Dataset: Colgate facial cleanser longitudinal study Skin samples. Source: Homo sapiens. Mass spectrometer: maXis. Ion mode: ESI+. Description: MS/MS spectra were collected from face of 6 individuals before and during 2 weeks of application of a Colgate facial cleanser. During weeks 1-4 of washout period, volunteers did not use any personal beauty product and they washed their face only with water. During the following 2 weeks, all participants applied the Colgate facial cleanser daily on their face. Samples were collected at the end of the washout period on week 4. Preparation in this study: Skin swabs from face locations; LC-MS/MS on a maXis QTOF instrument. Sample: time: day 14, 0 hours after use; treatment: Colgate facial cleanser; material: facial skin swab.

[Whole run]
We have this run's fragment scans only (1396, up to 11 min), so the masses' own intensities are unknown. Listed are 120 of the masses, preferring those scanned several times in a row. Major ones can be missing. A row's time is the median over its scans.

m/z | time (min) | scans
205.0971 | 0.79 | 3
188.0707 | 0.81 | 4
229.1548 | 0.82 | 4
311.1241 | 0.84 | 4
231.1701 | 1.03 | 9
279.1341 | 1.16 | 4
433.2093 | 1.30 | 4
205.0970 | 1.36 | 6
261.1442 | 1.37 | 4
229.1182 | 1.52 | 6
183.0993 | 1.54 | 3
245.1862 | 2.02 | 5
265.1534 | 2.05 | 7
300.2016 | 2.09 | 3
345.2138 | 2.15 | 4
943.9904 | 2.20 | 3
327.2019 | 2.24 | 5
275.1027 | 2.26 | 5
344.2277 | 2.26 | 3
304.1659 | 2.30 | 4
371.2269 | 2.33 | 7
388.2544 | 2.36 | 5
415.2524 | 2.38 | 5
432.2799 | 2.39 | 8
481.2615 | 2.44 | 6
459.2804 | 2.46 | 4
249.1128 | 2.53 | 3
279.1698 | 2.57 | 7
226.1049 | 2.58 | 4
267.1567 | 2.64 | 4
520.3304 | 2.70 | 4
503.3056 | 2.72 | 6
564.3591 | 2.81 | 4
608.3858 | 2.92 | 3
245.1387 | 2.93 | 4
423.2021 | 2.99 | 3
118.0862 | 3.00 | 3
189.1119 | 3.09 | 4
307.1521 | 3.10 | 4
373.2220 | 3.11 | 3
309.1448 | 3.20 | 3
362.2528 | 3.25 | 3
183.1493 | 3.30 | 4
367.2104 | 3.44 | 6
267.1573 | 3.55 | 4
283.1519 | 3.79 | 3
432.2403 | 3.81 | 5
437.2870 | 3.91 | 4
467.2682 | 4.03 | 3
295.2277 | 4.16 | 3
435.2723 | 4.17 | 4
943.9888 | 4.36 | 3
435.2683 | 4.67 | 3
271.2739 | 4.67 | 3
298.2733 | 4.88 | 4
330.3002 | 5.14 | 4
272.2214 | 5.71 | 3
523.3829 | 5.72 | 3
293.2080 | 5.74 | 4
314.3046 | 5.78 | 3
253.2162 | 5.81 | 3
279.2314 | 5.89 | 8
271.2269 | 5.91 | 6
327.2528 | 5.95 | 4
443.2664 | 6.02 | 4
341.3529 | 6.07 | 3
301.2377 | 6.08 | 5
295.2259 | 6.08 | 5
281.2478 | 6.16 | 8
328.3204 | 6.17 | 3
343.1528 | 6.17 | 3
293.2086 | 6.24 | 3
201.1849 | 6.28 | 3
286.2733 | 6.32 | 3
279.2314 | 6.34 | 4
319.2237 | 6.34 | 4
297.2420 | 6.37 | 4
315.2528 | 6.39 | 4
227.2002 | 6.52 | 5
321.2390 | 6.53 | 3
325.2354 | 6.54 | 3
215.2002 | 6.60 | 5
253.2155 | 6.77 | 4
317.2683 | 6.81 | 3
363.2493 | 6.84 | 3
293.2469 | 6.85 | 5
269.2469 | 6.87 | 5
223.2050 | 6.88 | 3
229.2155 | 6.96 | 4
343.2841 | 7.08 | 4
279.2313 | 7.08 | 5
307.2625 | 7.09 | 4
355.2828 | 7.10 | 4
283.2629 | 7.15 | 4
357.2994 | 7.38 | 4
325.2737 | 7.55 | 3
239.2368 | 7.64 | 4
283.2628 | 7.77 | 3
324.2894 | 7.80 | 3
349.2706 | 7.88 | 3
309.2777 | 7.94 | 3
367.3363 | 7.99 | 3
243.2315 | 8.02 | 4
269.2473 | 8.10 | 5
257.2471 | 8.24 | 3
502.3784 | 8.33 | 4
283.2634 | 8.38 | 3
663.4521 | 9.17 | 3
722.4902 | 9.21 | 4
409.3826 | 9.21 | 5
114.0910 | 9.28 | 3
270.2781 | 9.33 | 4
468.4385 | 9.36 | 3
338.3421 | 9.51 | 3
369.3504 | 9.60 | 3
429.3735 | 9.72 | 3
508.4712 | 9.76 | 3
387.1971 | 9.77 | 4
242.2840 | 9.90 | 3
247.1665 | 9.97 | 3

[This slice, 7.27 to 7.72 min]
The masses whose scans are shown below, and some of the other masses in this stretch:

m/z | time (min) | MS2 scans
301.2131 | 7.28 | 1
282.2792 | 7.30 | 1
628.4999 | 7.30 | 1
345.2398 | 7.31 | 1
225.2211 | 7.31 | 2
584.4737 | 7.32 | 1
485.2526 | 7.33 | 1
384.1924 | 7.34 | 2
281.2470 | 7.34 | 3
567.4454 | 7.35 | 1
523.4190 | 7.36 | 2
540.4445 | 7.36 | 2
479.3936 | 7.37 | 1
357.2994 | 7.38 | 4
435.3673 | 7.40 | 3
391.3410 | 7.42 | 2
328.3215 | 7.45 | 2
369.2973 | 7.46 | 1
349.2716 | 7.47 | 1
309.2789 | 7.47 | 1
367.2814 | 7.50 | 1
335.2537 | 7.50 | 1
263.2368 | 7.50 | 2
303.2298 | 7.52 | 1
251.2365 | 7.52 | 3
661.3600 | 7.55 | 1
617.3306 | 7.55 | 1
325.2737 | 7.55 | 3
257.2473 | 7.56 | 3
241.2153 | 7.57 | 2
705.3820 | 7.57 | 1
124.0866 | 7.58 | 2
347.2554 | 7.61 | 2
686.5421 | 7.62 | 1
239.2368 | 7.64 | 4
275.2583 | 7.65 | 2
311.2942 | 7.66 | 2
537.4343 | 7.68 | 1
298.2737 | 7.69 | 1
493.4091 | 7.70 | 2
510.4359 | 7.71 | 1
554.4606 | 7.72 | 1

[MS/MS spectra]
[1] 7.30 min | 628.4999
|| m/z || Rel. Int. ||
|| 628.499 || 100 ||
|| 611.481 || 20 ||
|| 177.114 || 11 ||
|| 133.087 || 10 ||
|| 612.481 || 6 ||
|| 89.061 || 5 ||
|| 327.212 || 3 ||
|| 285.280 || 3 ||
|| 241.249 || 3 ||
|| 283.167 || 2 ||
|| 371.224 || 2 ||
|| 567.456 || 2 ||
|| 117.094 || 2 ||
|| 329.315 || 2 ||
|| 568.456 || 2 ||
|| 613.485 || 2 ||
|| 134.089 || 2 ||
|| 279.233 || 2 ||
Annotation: Ion formula probably C32H70NO10+. This scan alone may not settle the call.

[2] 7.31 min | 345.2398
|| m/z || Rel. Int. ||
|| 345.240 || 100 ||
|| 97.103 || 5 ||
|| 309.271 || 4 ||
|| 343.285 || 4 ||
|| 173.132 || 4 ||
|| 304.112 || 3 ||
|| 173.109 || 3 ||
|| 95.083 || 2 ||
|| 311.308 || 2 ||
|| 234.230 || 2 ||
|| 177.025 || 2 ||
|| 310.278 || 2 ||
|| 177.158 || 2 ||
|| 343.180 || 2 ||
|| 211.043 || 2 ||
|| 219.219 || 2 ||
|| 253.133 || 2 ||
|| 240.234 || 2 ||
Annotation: Composition C20H34NaO3+; not identified further. Another ion of the same compound would help confirm this.

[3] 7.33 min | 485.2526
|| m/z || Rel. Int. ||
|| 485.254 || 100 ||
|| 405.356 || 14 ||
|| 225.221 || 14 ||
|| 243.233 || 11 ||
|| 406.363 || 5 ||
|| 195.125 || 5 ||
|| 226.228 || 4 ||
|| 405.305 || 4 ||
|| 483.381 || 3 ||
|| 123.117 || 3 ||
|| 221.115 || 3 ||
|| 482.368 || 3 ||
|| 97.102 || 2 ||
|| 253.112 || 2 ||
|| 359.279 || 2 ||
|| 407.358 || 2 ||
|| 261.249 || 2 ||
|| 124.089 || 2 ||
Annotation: By mass alone: 123.117 C9H15+, 97.102 C7H13+. No formula scored well. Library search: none.

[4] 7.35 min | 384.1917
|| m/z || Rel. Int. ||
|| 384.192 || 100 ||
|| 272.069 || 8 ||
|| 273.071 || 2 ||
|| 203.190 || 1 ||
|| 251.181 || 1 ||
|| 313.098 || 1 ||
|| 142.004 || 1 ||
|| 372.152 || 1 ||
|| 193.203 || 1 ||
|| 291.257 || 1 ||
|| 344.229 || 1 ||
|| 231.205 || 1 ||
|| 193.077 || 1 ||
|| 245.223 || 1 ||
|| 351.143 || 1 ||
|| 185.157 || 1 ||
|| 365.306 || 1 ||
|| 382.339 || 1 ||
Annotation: Tentatively Octocrylene, CCCCC(CC)COC(=O)C(C#N)=C(c1ccccc1)c1ccccc1 (C24H27NO2, [M+Na]+). Another ion of the same compound would help confirm this.
Fragment ions: m/z 251.181 C19H23+ | m/z 272.069 C16H11NNaO2+ | m/z 384.192 precursor

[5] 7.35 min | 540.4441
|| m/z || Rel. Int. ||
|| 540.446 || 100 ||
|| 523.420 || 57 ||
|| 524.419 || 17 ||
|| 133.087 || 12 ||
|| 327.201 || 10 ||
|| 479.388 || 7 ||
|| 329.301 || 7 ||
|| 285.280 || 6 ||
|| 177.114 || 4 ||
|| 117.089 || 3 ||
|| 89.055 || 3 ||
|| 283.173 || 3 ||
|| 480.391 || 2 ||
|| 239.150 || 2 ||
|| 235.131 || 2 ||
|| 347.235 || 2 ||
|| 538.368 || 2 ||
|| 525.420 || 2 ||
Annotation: Tentatively CCCCCCCCCCCCCCOCCOCCOCCOCCOCCOCCOCCO or a related isomer (C28H58O8, [M+NH4]+).
Fragment ions: m/z 283.173 C12H27O7+ | m/z 285.280 C18H37O2+ | m/z 327.201 C14H31O8+ | m/z 523.420 C28H59O8+ loss of NH3 | m/z 540.446 precursor

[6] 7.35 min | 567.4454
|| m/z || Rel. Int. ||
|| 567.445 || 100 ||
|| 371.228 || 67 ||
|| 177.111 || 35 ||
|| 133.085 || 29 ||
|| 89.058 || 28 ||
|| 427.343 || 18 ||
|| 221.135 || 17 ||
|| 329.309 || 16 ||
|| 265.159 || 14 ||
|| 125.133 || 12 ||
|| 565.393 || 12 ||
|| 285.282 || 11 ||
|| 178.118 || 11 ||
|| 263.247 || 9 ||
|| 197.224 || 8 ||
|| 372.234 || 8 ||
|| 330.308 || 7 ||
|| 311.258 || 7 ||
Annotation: Likely formula C30H62O9 ([M+H]+, ion C30H63O9+).

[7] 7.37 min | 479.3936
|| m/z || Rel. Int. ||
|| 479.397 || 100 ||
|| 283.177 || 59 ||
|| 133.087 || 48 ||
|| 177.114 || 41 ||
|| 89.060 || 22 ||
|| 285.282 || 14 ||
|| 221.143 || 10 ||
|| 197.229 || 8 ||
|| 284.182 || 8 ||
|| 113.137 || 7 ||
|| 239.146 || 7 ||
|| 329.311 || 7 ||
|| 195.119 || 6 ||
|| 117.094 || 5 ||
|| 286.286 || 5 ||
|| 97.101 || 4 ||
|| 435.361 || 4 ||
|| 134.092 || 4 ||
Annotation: Likely formula C26H54O7 ([M+H]+, ion C26H55O7+). This scan alone may not settle the call.
Fragment ions: m/z 97.101 C7H13+ | m/z 283.177 C12H27O7+ | m/z 479.397 precursor
Structure candidates for C26H54O7 [M+H]+, most likely first: 0.31 3,6,9,12,15,18-Hexaoxadotriacontan-1-ol, CCCCCCCCCCCCCCOCCOCCOCCOCCOCCOCCO | 0.05 CCCCCCCCCCOCCOCCOCCOCCOCCOCCCCCCO | 0.04 CCCCCCCCOCCOCCOCCOCCOCCOCCOCCCCCC | 0.03 CCCCCCCOCCOCCOCCOCCOCCOCCOCCCCCCC | 0.57 none of these

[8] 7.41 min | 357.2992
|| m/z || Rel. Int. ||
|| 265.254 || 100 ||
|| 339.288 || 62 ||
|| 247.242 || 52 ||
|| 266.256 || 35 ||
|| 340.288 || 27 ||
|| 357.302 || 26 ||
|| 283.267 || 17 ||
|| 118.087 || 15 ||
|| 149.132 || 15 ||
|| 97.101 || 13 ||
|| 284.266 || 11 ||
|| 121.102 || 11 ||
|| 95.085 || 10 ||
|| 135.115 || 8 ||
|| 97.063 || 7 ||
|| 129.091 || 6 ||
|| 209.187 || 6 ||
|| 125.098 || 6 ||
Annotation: Likely formula C21H40O4 ([M+H]+, ion C21H41O4+). This scan alone may not settle the call.
Fragment ions: m/z 95.085 C7H11+ | m/z 97.101 C7H13+ | m/z 121.102 C9H13+ | m/z 129.091 C7H13O2+ | m/z 135.115 C10H15+ | m/z 149.132 C11H17+ | m/z 247.242 C18H31+ | m/z 265.254 C18H33O+ loss of C3H8O3 | m/z 339.288 C21H39O3+ loss of H2O | m/z 357.302 precursor

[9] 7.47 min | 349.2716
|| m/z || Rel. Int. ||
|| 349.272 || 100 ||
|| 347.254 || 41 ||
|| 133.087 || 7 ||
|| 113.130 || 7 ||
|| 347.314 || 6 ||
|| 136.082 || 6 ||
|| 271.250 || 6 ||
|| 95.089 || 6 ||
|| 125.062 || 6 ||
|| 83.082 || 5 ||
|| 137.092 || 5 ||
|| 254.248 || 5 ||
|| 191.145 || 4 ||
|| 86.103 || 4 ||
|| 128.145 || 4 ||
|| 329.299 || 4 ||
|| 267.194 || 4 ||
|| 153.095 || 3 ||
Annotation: Ion formula probably C20H38NaO3+. Another ion of the same compound would help confirm this.

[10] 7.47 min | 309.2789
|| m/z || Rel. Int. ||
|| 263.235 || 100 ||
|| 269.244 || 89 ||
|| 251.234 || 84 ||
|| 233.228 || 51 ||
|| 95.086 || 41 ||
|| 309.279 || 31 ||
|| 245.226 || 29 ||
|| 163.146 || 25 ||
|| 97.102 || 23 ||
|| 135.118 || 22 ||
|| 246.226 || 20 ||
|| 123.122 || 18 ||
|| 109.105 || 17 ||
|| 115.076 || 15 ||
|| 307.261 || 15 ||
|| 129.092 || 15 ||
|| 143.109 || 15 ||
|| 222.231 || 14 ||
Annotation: A weak lead: FA 18:2 ethyl ester, C20H36O2, [M+H]+.

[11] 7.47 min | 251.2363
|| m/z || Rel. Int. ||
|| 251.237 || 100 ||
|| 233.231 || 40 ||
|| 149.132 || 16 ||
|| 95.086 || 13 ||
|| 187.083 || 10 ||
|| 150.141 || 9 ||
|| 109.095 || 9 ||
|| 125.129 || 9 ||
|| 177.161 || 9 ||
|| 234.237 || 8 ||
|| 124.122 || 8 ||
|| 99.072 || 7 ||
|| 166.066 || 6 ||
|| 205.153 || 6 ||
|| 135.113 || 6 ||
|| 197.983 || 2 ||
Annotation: Likely formula C17H30O ([M+H]+, ion C17H31O+).

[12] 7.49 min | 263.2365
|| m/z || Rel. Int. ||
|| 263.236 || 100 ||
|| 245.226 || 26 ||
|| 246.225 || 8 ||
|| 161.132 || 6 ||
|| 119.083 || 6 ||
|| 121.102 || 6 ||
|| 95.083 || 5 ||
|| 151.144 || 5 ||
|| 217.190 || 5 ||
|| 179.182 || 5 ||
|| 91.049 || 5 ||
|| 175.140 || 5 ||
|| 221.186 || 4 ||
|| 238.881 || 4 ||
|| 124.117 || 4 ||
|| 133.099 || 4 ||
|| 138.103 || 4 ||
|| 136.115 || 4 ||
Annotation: Composition C18H31O+; not identified further.

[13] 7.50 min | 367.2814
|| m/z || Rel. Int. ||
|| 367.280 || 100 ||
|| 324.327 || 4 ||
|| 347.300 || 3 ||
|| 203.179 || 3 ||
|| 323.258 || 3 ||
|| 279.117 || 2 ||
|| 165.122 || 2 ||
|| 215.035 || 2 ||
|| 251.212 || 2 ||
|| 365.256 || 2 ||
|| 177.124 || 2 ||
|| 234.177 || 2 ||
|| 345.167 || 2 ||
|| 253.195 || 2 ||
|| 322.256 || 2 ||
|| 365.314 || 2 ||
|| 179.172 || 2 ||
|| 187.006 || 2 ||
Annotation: Ion formula probably C20H40NaO4+. Another ion of the same compound would help confirm this.

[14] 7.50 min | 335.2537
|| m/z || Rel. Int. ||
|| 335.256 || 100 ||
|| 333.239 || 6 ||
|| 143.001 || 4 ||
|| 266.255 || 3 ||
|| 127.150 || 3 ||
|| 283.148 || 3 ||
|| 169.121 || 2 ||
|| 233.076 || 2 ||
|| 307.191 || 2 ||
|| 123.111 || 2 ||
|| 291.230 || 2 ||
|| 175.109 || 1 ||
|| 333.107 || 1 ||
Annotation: Composition C19H36NaO3+; not identified further. Another ion of the same compound would help confirm this.

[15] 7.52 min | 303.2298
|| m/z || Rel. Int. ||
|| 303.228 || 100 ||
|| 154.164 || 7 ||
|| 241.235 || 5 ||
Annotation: Composition C18H32NaO2+; not identified further. Another ion of the same compound would help confirm this.

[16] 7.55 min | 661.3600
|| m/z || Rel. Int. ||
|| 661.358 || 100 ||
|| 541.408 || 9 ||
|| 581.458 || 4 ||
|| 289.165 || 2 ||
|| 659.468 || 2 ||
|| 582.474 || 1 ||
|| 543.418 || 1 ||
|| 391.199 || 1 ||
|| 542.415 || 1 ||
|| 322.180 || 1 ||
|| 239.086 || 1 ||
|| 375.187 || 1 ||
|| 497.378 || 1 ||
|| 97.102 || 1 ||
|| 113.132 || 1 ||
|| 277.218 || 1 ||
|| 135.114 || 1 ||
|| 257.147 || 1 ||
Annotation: By mass alone: 113.132 C8H17+, 97.102 C7H13+. No formula scored well. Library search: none.

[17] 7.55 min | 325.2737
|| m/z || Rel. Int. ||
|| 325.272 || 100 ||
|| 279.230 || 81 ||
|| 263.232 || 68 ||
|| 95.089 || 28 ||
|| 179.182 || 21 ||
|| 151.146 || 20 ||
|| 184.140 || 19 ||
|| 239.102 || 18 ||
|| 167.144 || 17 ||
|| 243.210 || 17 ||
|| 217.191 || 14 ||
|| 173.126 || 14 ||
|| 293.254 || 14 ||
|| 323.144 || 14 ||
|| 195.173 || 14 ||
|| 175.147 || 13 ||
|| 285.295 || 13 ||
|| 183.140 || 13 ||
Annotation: Ion formula probably C20H37O3+.

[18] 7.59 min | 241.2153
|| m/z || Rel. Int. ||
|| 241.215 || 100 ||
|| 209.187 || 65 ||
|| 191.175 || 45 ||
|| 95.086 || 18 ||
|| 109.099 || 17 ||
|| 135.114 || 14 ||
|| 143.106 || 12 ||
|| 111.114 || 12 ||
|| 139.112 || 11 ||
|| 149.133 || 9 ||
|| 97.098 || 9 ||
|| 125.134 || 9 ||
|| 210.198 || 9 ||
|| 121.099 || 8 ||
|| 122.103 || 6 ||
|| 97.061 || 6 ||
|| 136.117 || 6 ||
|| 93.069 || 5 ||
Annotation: Ion formula probably C15H29O2+. This scan alone may not settle the call. Much of the strong signal is not assigned to this ion.

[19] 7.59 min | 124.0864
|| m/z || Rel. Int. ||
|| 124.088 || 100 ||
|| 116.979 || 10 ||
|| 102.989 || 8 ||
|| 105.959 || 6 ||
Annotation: Ion formula probably C6H10N3+.

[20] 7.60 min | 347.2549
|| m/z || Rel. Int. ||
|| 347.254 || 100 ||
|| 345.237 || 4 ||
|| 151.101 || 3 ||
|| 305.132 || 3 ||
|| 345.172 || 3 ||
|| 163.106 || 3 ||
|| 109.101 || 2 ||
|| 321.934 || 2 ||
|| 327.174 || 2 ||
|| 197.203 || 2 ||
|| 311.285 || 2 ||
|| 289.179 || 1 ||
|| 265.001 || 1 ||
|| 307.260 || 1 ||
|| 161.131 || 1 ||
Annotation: Composition C20H36NaO3+; not identified further. Another ion of the same compound would help confirm this.

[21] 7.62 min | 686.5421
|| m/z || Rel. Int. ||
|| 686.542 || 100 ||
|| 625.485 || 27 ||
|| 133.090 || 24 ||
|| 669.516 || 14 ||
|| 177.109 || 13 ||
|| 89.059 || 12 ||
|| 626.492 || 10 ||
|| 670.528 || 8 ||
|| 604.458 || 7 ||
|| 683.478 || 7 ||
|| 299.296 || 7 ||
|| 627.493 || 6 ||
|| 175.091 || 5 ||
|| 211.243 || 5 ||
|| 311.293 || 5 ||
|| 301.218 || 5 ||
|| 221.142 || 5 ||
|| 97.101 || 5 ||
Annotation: Ion formula probably C35H76NO11+.
Fragment ions: m/z 89.059 C4H9O2+ | m/z 97.101 C7H13+ | m/z 211.243 C15H31+ | m/z 299.296 C19H39O2+ | m/z 311.293 C20H39O2+ | m/z 625.485 C33H69O10+ loss of C2H7NO | m/z 669.516 C35H73O11+ loss of NH3 | m/z 686.542 precursor

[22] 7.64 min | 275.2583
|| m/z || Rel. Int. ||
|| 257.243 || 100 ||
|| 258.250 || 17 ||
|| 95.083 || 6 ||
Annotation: Ion formula probably C16H35O3+. This scan alone may not settle the call. Much of the strong signal is not assigned to this ion.

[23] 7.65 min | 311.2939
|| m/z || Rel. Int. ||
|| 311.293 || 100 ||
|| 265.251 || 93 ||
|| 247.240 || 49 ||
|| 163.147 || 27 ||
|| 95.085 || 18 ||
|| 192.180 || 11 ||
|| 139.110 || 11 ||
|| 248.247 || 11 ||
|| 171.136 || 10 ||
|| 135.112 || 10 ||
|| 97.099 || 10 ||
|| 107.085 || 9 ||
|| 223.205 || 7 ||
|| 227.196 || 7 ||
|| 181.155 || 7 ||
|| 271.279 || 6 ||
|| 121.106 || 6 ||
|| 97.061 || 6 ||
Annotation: A weak lead: FA 18:1 ethyl ester, C20H38O2, [M+H]+.
Fragment ions: m/z 95.085 C7H11+ | m/z 107.085 C8H11+ | m/z 139.110 C9H15O+ | m/z 163.147 C12H19+ | m/z 223.205 C15H27O+ loss of C5H12O | m/z 265.251 C18H33O+ loss of C2H6O | m/z 311.293 precursor

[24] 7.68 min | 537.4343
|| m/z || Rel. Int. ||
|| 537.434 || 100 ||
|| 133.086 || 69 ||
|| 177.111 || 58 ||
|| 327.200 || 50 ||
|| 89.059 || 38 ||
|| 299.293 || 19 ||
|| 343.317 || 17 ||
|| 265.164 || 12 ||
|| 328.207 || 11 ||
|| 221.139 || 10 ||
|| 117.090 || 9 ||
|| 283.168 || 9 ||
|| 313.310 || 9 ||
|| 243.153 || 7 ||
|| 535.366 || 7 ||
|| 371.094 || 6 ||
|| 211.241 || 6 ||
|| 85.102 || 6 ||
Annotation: Likely formula C29H60O8 ([M+H]+, ion C29H61O8+). Class: Organooxygen compounds. This scan alone may not settle the call.
Fragment ions: m/z 117.090 C6H13O2+ | m/z 211.241 C15H31+ | m/z 265.164 C12H25O6+ | m/z 299.293 C19H39O2+ | m/z 313.310 C20H41O2+ | m/z 327.200 C14H31O8+ | m/z 537.434 precursor
Structure candidates for C29H60O8 [M+H]+, most likely first: 0.26 CCCCCCCCCCCCCCCOCCOCCOCCOCCOCCOCCOCCO | 0.74 none of these

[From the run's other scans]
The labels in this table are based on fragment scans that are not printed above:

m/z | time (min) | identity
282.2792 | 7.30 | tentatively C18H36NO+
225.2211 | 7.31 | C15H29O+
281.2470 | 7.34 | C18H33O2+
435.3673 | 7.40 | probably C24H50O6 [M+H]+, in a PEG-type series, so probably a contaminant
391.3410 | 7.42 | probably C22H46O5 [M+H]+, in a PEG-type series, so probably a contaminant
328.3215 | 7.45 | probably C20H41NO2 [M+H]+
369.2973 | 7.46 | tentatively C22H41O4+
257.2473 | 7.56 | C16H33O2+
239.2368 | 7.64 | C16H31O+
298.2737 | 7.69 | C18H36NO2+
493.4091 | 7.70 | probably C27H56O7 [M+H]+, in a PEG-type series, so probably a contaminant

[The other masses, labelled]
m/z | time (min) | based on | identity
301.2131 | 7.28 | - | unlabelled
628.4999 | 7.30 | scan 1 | tentatively C32H70NO10+
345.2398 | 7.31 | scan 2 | probably C20H34NaO3+
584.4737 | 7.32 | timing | probably [M+NH4]+ of the molecule that gives 567.4454 (C30H62O9), in a PEG-type series, so probably a contaminant
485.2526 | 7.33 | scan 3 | unlabelled
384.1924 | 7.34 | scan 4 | tentatively Octocrylene, C24H27NO2 [M+Na]+, usually a lab contaminant
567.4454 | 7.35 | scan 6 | probably C30H62O9 [M+H]+, in a PEG-type series, so probably a contaminant
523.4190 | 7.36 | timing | probably [M+H]+ of the molecule that gives 540.4445 (tentatively CCCCCCCCCCCCCCOCCOCCOCCOCCOCCOCCOCCO or an isomer), usually a lab contaminant
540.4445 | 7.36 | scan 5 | tentatively CCCCCCCCCCCCCCOCCOCCOCCOCCOCCOCCOCCO or an isomer, C28H58O8 [M+NH4]+, usually a lab contaminant
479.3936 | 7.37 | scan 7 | probably C26H54O7 [M+H]+, in a PEG-type series, so probably a contaminant
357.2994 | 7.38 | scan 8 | probably C21H40O4 [M+H]+
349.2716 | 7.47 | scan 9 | tentatively C20H38NaO3+
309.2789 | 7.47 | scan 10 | tentatively FA 18:2 ethyl ester, C20H36O2 [M+H]+
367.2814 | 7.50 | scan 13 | tentatively C20H40NaO4+
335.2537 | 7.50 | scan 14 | probably C19H36NaO3+
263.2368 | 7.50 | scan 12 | probably C18H31O+
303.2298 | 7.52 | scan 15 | probably C18H32NaO2+
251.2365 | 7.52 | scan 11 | probably C17H30O [M+H]+
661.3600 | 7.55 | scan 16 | unlabelled
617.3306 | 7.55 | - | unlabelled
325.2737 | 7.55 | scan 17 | tentatively C20H37O3+
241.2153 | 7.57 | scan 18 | tentatively C15H29O2+ (the spectrum may be mixed)
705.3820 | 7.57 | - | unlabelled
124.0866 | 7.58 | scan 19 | tentatively C6H10N3+
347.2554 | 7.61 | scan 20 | probably C20H36NaO3+
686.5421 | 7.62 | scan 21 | tentatively C35H76NO11+
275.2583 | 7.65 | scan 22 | tentatively C16H35O3+ (the spectrum may be mixed)
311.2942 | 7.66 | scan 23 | tentatively FA 18:1 ethyl ester, C20H38O2 [M+H]+
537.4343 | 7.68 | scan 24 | probably C29H60O8 [M+H]+, in a PEG-type series, so probably a contaminant
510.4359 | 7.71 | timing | probably [M+NH4]+ of the molecule that gives 493.4091 (C27H56O7), in a PEG-type series, so probably a contaminant
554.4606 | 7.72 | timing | probably [M+NH4]+ of the molecule that gives 537.4343 (C29H60O8), in a PEG-type series, so probably a contaminant

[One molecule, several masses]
- At 7.35 min, 2 masses probably come from one molecule, C30H62O9, in a PEG-type series, so probably a contaminant: 567.4454 [M+H]+ and 584.4737 [M+NH4]+.
- At 7.36 min, 2 masses probably come from one molecule, tentatively CCCCCCCCCCCCCCOCCOCCOCCOCCOCCOCCOCCO or an isomer (C28H58O8), usually a lab contaminant: 540.4445 [M+NH4]+ and 523.4190 [M+H]+.
- At 7.68 min, 2 masses probably come from one molecule, C29H60O8, in a PEG-type series, so probably a contaminant: 537.4343 [M+H]+ and 554.4606 [M+NH4]+.
- At 7.70 min, 2 masses probably come from one molecule, C27H56O7, in a PEG-type series, so probably a contaminant: 493.4091 [M+H]+ and 510.4359 [M+NH4]+.